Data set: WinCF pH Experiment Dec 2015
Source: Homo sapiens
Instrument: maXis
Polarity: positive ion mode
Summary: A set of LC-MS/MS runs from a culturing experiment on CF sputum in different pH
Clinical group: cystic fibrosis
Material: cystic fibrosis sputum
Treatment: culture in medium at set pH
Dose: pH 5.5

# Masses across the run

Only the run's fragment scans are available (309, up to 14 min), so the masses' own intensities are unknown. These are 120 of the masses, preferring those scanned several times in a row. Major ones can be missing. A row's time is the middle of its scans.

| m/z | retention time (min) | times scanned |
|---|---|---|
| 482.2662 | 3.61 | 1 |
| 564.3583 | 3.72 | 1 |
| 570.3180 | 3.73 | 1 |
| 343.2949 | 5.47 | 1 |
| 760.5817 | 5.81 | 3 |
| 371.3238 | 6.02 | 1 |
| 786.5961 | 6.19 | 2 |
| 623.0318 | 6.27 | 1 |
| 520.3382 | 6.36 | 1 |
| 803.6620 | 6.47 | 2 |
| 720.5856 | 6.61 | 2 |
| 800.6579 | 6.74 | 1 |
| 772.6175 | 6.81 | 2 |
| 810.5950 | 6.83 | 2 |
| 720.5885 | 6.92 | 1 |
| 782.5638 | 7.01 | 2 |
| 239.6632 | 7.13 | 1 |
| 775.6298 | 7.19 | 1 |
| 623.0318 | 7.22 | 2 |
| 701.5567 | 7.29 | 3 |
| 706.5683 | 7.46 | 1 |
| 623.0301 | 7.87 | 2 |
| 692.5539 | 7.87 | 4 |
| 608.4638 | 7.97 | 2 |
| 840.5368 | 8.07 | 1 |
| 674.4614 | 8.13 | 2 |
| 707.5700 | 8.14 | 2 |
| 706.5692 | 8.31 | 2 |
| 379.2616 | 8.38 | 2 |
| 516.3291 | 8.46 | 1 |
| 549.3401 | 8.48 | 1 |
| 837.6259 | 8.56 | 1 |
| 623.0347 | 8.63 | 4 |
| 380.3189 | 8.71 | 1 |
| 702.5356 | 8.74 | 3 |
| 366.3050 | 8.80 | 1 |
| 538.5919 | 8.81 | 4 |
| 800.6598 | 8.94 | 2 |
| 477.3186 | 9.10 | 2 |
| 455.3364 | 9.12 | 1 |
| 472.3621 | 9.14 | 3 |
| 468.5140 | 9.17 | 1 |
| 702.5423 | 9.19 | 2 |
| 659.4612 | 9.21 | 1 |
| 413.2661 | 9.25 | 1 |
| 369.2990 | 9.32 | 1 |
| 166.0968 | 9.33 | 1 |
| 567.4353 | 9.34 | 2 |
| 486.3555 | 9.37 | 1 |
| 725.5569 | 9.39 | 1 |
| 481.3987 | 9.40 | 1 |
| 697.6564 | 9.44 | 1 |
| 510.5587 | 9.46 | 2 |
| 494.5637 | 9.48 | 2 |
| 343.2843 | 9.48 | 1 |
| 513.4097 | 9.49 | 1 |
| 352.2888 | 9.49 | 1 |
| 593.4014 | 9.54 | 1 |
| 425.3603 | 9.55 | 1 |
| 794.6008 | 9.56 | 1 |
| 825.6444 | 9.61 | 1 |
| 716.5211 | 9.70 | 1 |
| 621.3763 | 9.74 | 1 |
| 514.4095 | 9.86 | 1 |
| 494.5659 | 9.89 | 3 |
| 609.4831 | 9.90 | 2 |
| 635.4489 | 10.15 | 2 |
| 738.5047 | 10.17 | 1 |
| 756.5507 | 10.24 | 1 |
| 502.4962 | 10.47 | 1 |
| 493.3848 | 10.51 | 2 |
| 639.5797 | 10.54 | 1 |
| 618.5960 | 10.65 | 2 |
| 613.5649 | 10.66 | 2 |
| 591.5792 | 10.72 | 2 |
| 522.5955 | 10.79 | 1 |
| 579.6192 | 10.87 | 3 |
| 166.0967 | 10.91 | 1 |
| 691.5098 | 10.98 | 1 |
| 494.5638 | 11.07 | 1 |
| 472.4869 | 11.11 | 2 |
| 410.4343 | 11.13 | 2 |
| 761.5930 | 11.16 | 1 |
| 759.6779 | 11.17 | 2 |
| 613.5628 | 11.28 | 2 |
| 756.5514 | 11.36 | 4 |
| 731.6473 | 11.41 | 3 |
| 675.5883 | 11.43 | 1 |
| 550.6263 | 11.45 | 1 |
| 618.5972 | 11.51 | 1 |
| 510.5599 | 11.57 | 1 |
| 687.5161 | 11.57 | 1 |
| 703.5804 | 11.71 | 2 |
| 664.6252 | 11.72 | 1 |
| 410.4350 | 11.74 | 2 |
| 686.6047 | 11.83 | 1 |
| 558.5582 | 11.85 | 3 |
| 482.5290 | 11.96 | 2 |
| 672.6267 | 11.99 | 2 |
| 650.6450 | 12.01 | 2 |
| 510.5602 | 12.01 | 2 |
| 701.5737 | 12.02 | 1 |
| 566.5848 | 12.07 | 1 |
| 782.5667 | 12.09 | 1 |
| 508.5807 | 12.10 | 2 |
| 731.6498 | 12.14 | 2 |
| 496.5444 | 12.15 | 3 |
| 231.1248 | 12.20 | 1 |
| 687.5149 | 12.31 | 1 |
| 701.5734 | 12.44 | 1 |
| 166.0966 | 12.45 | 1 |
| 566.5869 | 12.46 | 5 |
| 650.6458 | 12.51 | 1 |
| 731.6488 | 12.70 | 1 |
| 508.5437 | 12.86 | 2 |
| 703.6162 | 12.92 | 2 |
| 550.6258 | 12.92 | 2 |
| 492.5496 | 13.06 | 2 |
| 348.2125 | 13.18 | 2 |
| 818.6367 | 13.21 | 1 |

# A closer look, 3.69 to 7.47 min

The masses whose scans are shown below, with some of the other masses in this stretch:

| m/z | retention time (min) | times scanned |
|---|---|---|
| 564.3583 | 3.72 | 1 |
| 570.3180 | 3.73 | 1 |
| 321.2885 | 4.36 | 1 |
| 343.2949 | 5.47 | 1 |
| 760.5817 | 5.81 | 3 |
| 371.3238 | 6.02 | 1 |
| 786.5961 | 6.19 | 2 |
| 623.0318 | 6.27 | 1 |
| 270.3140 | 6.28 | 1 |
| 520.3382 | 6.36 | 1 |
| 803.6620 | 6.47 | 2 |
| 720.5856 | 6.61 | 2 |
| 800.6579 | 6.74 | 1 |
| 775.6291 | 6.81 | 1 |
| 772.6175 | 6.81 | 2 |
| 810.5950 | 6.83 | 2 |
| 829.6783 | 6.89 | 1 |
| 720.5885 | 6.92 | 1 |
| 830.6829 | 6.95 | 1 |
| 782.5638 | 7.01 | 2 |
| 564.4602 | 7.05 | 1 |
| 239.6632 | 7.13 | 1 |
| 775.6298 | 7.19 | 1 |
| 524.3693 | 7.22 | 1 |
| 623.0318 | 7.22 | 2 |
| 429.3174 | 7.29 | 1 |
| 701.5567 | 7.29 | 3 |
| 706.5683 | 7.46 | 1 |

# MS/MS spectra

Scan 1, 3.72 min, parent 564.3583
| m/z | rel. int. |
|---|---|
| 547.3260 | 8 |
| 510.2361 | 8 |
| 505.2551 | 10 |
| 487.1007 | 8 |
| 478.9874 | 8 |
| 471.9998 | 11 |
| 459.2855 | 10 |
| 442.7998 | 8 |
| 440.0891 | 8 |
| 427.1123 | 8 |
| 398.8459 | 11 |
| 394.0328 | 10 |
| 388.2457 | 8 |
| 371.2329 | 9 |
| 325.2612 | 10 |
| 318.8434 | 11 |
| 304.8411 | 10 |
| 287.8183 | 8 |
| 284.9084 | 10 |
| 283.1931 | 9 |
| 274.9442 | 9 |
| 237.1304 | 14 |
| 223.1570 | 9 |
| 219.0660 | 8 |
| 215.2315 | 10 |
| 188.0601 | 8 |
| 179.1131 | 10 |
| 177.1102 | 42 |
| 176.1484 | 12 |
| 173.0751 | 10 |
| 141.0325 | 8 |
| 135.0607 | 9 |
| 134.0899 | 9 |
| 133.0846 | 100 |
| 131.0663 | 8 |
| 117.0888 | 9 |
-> [M+NH4]+ of C24H50O13, probably dodecaethylene glycol, OCCOCCOCCOCCOCCOCCOCCOCCOCCOCCOCCOCCO. (p = 0.74). Likely class: Organooxygen compounds.
Peaks: 133.0846 = C6H13O3+ | 177.1102 = C8H17O4+
Chance of each structure for C24H50O13 [M+NH4]+: dodecaethylene glycol, OCCOCCOCCOCCOCCOCCOCCOCCOCCOCCOCCOCCO, p=74% | other, p=26%

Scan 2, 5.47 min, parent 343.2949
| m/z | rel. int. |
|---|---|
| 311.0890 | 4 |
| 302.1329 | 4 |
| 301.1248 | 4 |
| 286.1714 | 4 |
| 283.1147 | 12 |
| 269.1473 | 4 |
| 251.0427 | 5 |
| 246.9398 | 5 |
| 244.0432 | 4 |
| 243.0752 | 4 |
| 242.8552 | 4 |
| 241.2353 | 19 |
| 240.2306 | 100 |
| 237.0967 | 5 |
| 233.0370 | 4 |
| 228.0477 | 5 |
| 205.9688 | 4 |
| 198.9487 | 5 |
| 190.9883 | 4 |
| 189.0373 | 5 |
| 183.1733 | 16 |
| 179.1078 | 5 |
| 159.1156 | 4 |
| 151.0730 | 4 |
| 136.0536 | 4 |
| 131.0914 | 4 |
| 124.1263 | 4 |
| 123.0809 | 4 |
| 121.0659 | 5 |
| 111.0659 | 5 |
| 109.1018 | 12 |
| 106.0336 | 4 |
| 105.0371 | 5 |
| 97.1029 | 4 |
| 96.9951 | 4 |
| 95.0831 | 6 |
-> Ion formula C19H39N2O3+; adduct and structure open. (p = 0.94). Likely class: Carboxylic acids and derivatives.
Peaks: 109.1018 = C8H13+ | 183.1733 = C12H23O+ | 240.2306 = C15H30NO+

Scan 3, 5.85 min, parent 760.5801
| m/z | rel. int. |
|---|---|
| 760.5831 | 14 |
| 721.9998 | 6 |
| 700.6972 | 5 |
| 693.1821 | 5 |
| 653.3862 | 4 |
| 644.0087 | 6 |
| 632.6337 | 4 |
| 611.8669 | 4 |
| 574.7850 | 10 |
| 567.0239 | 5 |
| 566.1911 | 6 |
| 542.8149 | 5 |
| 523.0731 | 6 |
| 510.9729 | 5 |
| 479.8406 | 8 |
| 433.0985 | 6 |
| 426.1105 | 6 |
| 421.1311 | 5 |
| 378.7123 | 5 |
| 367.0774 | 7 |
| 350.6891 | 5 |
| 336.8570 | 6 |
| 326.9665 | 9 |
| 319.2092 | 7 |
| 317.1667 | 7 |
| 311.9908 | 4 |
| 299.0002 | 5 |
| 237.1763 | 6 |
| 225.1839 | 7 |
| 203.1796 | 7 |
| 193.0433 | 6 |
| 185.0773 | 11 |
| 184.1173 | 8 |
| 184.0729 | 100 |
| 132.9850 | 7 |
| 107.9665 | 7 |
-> Fragments are those of a phosphatidylcholine. Mass fits PC 34:1, C42H82NO8P, as [M+H]+.
Peaks: 203.1796 = C15H23+ | 225.1839 = C14H25O2+ | 760.5831 = C42H83NO8P+ precursor

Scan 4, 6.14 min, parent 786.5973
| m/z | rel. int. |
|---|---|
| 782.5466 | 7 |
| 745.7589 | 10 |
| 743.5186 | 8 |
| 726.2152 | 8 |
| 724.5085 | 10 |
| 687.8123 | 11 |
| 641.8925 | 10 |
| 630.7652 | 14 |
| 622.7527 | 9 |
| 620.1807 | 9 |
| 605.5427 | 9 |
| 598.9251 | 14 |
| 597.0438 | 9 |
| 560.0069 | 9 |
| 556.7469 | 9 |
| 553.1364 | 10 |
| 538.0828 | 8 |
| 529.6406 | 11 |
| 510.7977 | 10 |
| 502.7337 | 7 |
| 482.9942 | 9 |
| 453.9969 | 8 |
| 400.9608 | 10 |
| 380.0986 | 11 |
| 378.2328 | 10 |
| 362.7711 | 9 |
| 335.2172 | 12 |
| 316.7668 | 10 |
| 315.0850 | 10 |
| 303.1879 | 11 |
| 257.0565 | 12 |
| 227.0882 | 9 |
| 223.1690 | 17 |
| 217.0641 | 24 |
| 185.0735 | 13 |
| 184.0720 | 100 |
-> Fragments are those of a phosphatidylcholine. Mass fits PC 36:2, C44H84NO8P, as [M+H]+.
Peaks: 217.0641 = C16H9O+ | 223.1690 = C14H23O2+ | 257.0565 = C11H14O5P+

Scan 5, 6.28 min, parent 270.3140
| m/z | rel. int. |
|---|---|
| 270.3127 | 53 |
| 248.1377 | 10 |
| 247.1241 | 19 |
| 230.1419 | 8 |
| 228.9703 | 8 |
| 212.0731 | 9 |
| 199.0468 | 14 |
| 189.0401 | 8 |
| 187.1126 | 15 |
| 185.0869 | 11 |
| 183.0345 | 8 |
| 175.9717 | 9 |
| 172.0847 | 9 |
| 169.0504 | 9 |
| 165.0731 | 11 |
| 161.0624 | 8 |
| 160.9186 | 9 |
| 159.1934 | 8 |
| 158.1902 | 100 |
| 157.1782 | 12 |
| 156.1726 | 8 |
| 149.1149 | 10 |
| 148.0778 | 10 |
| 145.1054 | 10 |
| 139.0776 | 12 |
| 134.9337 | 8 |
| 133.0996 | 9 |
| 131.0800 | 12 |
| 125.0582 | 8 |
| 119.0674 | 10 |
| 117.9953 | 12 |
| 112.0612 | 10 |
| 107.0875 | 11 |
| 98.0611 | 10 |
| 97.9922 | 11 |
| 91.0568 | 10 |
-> Ion formula C18H40N+; adduct and structure open. Much of the strong signal is not assigned to this ion.

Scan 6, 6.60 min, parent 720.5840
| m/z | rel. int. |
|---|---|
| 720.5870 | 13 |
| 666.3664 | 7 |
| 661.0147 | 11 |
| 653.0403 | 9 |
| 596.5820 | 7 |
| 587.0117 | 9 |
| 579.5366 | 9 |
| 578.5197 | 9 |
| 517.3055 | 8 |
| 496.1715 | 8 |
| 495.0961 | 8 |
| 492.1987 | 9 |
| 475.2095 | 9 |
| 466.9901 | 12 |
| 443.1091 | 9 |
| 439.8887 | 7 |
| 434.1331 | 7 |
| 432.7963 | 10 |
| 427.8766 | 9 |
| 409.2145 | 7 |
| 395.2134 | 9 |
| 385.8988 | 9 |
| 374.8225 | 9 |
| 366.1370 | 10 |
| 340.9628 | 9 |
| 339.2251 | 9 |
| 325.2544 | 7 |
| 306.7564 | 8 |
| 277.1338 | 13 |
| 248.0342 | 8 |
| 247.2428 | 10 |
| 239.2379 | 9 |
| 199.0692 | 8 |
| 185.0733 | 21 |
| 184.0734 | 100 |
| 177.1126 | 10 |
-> [M+H]+ of PC O-32:0, C40H82NO7P (rule-based lipid annotation).
Peaks: 247.2428 = C18H31+ | 579.5366 = C37H71O4+ | 720.5870 = C40H83NO7P+ precursor

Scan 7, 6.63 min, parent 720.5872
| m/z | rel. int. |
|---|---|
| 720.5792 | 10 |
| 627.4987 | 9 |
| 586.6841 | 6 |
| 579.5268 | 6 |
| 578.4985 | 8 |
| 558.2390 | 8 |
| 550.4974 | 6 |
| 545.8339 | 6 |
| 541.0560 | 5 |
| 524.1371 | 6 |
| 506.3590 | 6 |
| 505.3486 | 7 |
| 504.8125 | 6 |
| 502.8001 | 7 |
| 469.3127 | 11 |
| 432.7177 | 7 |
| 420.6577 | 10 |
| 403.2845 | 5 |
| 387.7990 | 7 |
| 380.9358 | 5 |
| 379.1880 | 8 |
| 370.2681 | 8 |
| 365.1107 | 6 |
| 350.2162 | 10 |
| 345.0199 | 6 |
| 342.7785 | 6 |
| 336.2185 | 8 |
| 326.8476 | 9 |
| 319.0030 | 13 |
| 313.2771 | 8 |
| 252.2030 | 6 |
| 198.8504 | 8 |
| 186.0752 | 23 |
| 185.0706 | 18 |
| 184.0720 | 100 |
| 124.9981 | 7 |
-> ether phosphatidylcholine; PC O-32:0; C40H82NO7P; [M+H]+.
Peaks: 370.2681 = C17H41NO5P+ | 506.3590 = C26H53NO6P+ | 550.4974 = C31H69NO4P+ | 720.5792 = C40H83NO7P+ precursor

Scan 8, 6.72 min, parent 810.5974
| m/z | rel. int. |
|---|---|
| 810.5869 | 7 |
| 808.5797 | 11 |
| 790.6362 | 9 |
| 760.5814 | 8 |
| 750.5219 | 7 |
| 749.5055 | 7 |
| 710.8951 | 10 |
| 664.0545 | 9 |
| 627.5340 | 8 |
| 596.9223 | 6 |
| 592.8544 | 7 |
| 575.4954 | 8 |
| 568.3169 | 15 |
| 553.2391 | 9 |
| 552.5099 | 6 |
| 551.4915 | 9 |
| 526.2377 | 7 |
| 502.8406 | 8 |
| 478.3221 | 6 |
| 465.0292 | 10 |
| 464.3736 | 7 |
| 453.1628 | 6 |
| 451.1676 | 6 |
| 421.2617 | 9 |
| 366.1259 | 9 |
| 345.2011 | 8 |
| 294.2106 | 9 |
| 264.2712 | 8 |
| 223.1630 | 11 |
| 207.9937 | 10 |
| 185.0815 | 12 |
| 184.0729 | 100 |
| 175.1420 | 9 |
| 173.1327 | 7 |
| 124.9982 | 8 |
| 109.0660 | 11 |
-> Lipid: PC 38:4 (C46H84NO8P, [M+H]+).
Peaks: 124.9982 = C2H6O4P+ | 173.1327 = C13H17+ | 345.2011 = C14H34O7P+ | 464.3736 = C28H50NO4+ | 552.5099 = C38H66NO+ | 568.3169 = C30H49O8P+• | 627.5340 = C41H71O4+ | 760.5814 = C42H83NO8P+ (loss of C4H2)

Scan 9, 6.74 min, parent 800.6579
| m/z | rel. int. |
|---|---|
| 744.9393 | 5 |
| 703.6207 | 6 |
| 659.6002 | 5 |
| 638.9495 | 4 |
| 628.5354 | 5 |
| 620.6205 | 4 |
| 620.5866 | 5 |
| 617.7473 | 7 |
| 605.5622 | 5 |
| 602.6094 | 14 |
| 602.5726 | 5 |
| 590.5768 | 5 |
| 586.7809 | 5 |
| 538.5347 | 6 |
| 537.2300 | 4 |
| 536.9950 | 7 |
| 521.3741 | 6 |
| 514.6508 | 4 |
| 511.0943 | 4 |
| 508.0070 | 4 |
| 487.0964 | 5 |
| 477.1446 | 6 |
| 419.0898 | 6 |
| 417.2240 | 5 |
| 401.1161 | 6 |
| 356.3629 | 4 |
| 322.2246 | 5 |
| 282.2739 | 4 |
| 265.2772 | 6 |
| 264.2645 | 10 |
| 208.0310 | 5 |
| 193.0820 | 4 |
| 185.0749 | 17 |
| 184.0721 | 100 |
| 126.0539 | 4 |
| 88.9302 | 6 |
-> Probably SM 40:3;O2, C45H87N2O6P, as [M+NH4]+. (p = 0.74).
Peaks: 126.0539 = C6H8NO2+ | 356.3629 = C21H46N3O+

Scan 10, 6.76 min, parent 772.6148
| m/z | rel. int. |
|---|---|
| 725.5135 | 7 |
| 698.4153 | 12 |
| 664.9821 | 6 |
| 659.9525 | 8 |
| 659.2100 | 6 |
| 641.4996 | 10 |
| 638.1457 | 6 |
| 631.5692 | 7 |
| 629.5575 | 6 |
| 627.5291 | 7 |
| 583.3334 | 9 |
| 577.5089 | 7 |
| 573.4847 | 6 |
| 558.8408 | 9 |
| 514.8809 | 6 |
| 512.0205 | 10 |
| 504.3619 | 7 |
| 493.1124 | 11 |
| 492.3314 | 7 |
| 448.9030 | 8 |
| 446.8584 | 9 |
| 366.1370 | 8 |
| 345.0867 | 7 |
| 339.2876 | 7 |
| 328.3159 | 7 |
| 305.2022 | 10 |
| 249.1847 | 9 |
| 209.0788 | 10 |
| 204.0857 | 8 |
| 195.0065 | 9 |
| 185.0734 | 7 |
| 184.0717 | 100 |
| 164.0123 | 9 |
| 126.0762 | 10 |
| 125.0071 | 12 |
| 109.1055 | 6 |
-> [M+H]+ of PC O-36:2, C44H86NO7P (rule-based lipid annotation).
Peaks: 209.0788 = C11H13O4+ | 249.1847 = C16H25O2+ | 339.2876 = C21H39O3+ | 627.5291 = C41H71O4+ | 641.4996 = C41H70O3P+

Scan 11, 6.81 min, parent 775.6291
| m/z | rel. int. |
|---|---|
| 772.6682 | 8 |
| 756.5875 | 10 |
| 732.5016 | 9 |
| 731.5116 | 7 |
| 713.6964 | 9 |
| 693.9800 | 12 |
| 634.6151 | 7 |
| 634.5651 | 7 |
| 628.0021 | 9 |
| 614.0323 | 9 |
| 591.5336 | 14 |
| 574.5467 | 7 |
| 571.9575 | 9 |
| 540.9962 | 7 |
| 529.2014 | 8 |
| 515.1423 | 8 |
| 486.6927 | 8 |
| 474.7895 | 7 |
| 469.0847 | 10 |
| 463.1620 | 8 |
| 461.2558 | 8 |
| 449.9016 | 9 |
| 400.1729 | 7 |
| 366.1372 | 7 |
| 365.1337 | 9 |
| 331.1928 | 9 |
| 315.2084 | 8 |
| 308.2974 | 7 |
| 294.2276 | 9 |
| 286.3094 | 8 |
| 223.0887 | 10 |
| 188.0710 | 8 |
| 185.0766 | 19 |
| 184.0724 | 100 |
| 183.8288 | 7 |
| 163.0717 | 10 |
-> Best ion formula, uncertain: C43H88N2O7P+. (p = 0.61).
Peaks: 163.0717 = C5H11N2O4+ | 188.0710 = C11H10NO2+ | 286.3094 = C18H40NO+ | 591.5336 = C38H71O4+

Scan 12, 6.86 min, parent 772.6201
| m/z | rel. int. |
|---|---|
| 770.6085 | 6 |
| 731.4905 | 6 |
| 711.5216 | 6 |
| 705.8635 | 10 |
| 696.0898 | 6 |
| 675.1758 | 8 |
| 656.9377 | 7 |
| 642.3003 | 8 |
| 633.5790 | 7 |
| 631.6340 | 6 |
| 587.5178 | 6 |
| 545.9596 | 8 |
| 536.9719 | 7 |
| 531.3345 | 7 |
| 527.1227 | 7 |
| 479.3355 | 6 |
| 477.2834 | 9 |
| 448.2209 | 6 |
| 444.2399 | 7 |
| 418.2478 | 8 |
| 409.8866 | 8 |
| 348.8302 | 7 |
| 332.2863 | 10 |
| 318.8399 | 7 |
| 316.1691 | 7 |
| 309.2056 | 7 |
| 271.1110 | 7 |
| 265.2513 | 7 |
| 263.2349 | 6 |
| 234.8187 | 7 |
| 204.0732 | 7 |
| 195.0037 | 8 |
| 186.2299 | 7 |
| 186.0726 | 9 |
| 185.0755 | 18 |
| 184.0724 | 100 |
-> Level 3: PC O-36:2 | C44H86NO7P | [M+H]+.
Peaks: 195.0037 = C5H8O6P+ | 263.2349 = C18H31O+ | 265.2513 = C18H33O+ | 309.2056 = C18H29O4+ | 418.2478 = C24H37NO3P+ | 587.5178 = C35H72O4P+ | 631.6340 = C43H83O2+ | 633.5790 = C41H77O4+

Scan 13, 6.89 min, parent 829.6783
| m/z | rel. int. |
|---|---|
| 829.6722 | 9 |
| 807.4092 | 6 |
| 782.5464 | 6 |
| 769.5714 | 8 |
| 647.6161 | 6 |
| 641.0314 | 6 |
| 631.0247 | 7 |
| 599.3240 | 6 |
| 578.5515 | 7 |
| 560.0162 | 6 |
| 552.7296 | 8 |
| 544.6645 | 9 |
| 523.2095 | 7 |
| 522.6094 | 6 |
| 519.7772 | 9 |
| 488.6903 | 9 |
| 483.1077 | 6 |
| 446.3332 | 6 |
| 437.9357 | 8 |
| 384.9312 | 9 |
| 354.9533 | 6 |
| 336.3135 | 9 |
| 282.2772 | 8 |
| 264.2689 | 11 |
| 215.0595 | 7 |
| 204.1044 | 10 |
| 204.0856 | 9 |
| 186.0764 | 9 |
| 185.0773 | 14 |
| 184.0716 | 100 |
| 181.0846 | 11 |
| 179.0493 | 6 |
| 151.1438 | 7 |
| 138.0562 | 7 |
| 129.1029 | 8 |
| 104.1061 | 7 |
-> Best ion formula, uncertain: C47H94N2O7P+. This scan alone may not settle the call. (p = 0.72).
Peaks: 104.1061 = C5H14NO+ | 179.0493 = C13H7O+ | 181.0846 = C10H13O3+ | 264.2689 = C18H34N+ | 282.2772 = C18H36NO+ | 578.5515 = C37H72NO3+ | 647.6161 = C38H84N2O3P+ | 829.6722 = C47H94N2O7P+ precursor

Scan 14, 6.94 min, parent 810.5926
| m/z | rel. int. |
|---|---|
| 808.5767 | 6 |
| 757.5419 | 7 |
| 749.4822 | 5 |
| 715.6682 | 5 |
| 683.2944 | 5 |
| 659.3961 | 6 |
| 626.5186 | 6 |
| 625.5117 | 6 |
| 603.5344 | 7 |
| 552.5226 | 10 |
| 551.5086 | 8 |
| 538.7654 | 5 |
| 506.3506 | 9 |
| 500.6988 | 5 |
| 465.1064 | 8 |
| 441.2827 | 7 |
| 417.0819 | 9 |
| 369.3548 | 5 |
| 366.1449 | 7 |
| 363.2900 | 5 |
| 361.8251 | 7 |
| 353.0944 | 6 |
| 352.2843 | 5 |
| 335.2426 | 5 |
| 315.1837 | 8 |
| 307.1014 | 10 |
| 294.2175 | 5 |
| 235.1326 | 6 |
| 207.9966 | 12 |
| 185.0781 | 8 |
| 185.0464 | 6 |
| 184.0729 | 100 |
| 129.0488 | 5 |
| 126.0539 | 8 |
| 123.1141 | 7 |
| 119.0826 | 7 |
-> Fragments are those of a phosphatidylcholine. Mass fits PC 38:4, C46H84NO8P, as [M+H]+.
Peaks: 126.0539 = C6H8NO2+ | 235.1326 = C14H19O3+ | 294.2175 = C14H33NO3P+ | 352.2843 = C21H38NO3+ | 603.5344 = C39H71O4+ | 625.5117 = C34H74O7P+

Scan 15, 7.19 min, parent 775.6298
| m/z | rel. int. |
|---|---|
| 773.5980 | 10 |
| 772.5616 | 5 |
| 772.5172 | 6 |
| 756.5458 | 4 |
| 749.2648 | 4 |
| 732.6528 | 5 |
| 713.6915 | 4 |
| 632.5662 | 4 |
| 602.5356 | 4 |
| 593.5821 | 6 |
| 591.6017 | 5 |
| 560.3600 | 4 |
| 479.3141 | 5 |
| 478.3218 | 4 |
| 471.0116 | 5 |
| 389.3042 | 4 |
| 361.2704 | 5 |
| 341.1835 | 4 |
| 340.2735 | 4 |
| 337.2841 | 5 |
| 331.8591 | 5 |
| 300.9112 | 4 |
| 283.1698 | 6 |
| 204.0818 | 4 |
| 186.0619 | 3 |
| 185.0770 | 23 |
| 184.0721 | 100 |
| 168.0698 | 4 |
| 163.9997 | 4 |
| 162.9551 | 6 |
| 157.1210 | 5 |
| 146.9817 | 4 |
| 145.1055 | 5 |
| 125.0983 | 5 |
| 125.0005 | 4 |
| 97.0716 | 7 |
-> Ion formula C43H88N2O7P+; adduct and structure open. (p = 0.98). Likely class: Glycerophospholipids.
Peaks: 157.1210 = C9H17O2+ | 283.1698 = C19H23O2+ | 479.3141 = C24H48O7P+ | 591.6017 = C40H79O2+ | 593.5821 = C39H77O3+

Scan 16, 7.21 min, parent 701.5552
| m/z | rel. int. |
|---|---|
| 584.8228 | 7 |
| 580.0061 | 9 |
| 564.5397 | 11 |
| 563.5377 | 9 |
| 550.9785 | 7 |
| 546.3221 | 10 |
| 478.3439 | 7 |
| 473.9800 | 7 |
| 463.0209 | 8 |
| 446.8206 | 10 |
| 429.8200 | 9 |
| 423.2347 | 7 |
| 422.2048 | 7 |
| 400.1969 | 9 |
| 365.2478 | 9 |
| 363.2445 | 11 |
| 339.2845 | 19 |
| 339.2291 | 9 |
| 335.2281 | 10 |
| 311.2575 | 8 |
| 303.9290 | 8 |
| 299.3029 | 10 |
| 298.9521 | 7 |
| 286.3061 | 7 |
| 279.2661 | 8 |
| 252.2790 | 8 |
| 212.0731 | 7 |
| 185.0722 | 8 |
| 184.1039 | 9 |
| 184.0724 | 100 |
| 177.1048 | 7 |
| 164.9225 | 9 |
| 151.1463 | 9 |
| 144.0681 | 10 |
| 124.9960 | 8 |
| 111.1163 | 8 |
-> sphingomyelin; SM 34:2;O2; C39H77N2O6P; [M+H]+.
Peaks: 111.1163 = C8H15+ | 279.2661 = C19H35O+ | 299.3029 = C18H39N2O+ | 311.2575 = C19H35O3+ | 365.2478 = C25H33O2+

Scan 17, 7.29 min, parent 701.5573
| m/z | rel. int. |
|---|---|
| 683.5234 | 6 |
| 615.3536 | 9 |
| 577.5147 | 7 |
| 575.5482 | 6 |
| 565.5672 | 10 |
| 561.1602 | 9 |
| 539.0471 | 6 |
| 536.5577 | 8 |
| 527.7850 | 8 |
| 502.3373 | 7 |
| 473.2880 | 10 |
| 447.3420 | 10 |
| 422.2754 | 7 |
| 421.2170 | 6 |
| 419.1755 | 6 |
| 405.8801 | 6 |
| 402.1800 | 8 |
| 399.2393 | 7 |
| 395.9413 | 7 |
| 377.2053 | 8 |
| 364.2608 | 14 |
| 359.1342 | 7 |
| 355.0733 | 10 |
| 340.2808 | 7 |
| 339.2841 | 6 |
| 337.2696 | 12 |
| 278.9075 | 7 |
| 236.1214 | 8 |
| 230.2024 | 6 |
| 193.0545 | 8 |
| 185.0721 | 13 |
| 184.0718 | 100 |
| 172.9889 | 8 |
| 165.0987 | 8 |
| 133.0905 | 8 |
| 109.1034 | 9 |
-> sphingomyelin; SM 34:2;O2; C39H77N2O6P; [M+H]+.
Peaks: 565.5672 = C36H73N2O2+

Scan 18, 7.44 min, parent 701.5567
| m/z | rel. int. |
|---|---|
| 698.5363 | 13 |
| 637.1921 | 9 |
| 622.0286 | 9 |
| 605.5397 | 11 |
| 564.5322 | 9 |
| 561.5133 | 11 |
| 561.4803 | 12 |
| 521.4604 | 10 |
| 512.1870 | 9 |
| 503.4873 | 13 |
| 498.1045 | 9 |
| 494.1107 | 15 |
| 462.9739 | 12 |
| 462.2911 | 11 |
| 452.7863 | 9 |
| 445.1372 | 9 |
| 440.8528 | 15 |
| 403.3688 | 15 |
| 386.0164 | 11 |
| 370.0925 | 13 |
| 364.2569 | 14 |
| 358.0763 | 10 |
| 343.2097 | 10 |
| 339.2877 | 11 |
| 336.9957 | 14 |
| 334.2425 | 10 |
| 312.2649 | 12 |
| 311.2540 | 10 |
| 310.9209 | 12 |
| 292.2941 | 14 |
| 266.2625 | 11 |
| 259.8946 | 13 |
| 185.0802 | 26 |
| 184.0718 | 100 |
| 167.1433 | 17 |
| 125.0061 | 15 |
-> Fragments are those of a sphingomyelin. Mass fits SM 34:2;O2, C39H77N2O6P, as [M+H]+.
Peaks: 167.1433 = C11H19O+ | 339.2877 = C21H39O3+ | 564.5322 = C36H70NO3+

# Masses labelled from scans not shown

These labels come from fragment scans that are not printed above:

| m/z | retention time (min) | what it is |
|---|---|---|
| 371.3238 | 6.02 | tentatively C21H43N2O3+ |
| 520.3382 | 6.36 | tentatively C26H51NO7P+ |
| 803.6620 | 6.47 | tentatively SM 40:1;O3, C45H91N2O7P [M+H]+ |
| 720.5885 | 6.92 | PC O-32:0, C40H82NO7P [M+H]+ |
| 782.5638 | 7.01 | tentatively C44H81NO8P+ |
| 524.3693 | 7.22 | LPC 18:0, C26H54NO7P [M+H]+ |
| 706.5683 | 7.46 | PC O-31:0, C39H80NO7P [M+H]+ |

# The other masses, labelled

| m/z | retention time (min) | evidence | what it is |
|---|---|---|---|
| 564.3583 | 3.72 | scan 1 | likely dodecaethylene glycol, C24H50O13 [M+NH4]+, usually a lab contaminant |
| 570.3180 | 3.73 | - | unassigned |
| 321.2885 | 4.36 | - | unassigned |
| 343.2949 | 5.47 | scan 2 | C19H39N2O3+ |
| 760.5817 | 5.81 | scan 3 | PC 34:1, C42H82NO8P [M+H]+ |
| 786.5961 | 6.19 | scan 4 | PC 36:2, C44H84NO8P [M+H]+ |
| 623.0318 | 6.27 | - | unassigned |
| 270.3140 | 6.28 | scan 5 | probably C18H40N+ (the spectrum may be mixed) |
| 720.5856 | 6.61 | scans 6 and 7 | PC O-32:0, C40H82NO7P [M+H]+ |
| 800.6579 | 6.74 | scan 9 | likely SM 40:3;O2, C45H87N2O6P [M+NH4]+ |
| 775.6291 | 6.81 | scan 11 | tentatively C43H88N2O7P+ |
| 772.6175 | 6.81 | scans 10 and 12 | PC O-36:2, C44H86NO7P [M+H]+ |
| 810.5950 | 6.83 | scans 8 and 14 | PC 38:4, C46H84NO8P [M+H]+ |
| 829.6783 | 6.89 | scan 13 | tentatively C47H94N2O7P+ |
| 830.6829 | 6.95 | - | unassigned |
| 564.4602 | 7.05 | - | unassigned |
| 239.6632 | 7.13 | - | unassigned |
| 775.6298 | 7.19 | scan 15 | C43H88N2O7P+ |
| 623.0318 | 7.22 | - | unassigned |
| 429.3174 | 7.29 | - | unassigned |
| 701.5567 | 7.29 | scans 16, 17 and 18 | SM 34:2;O2, C39H77N2O6P [M+H]+ |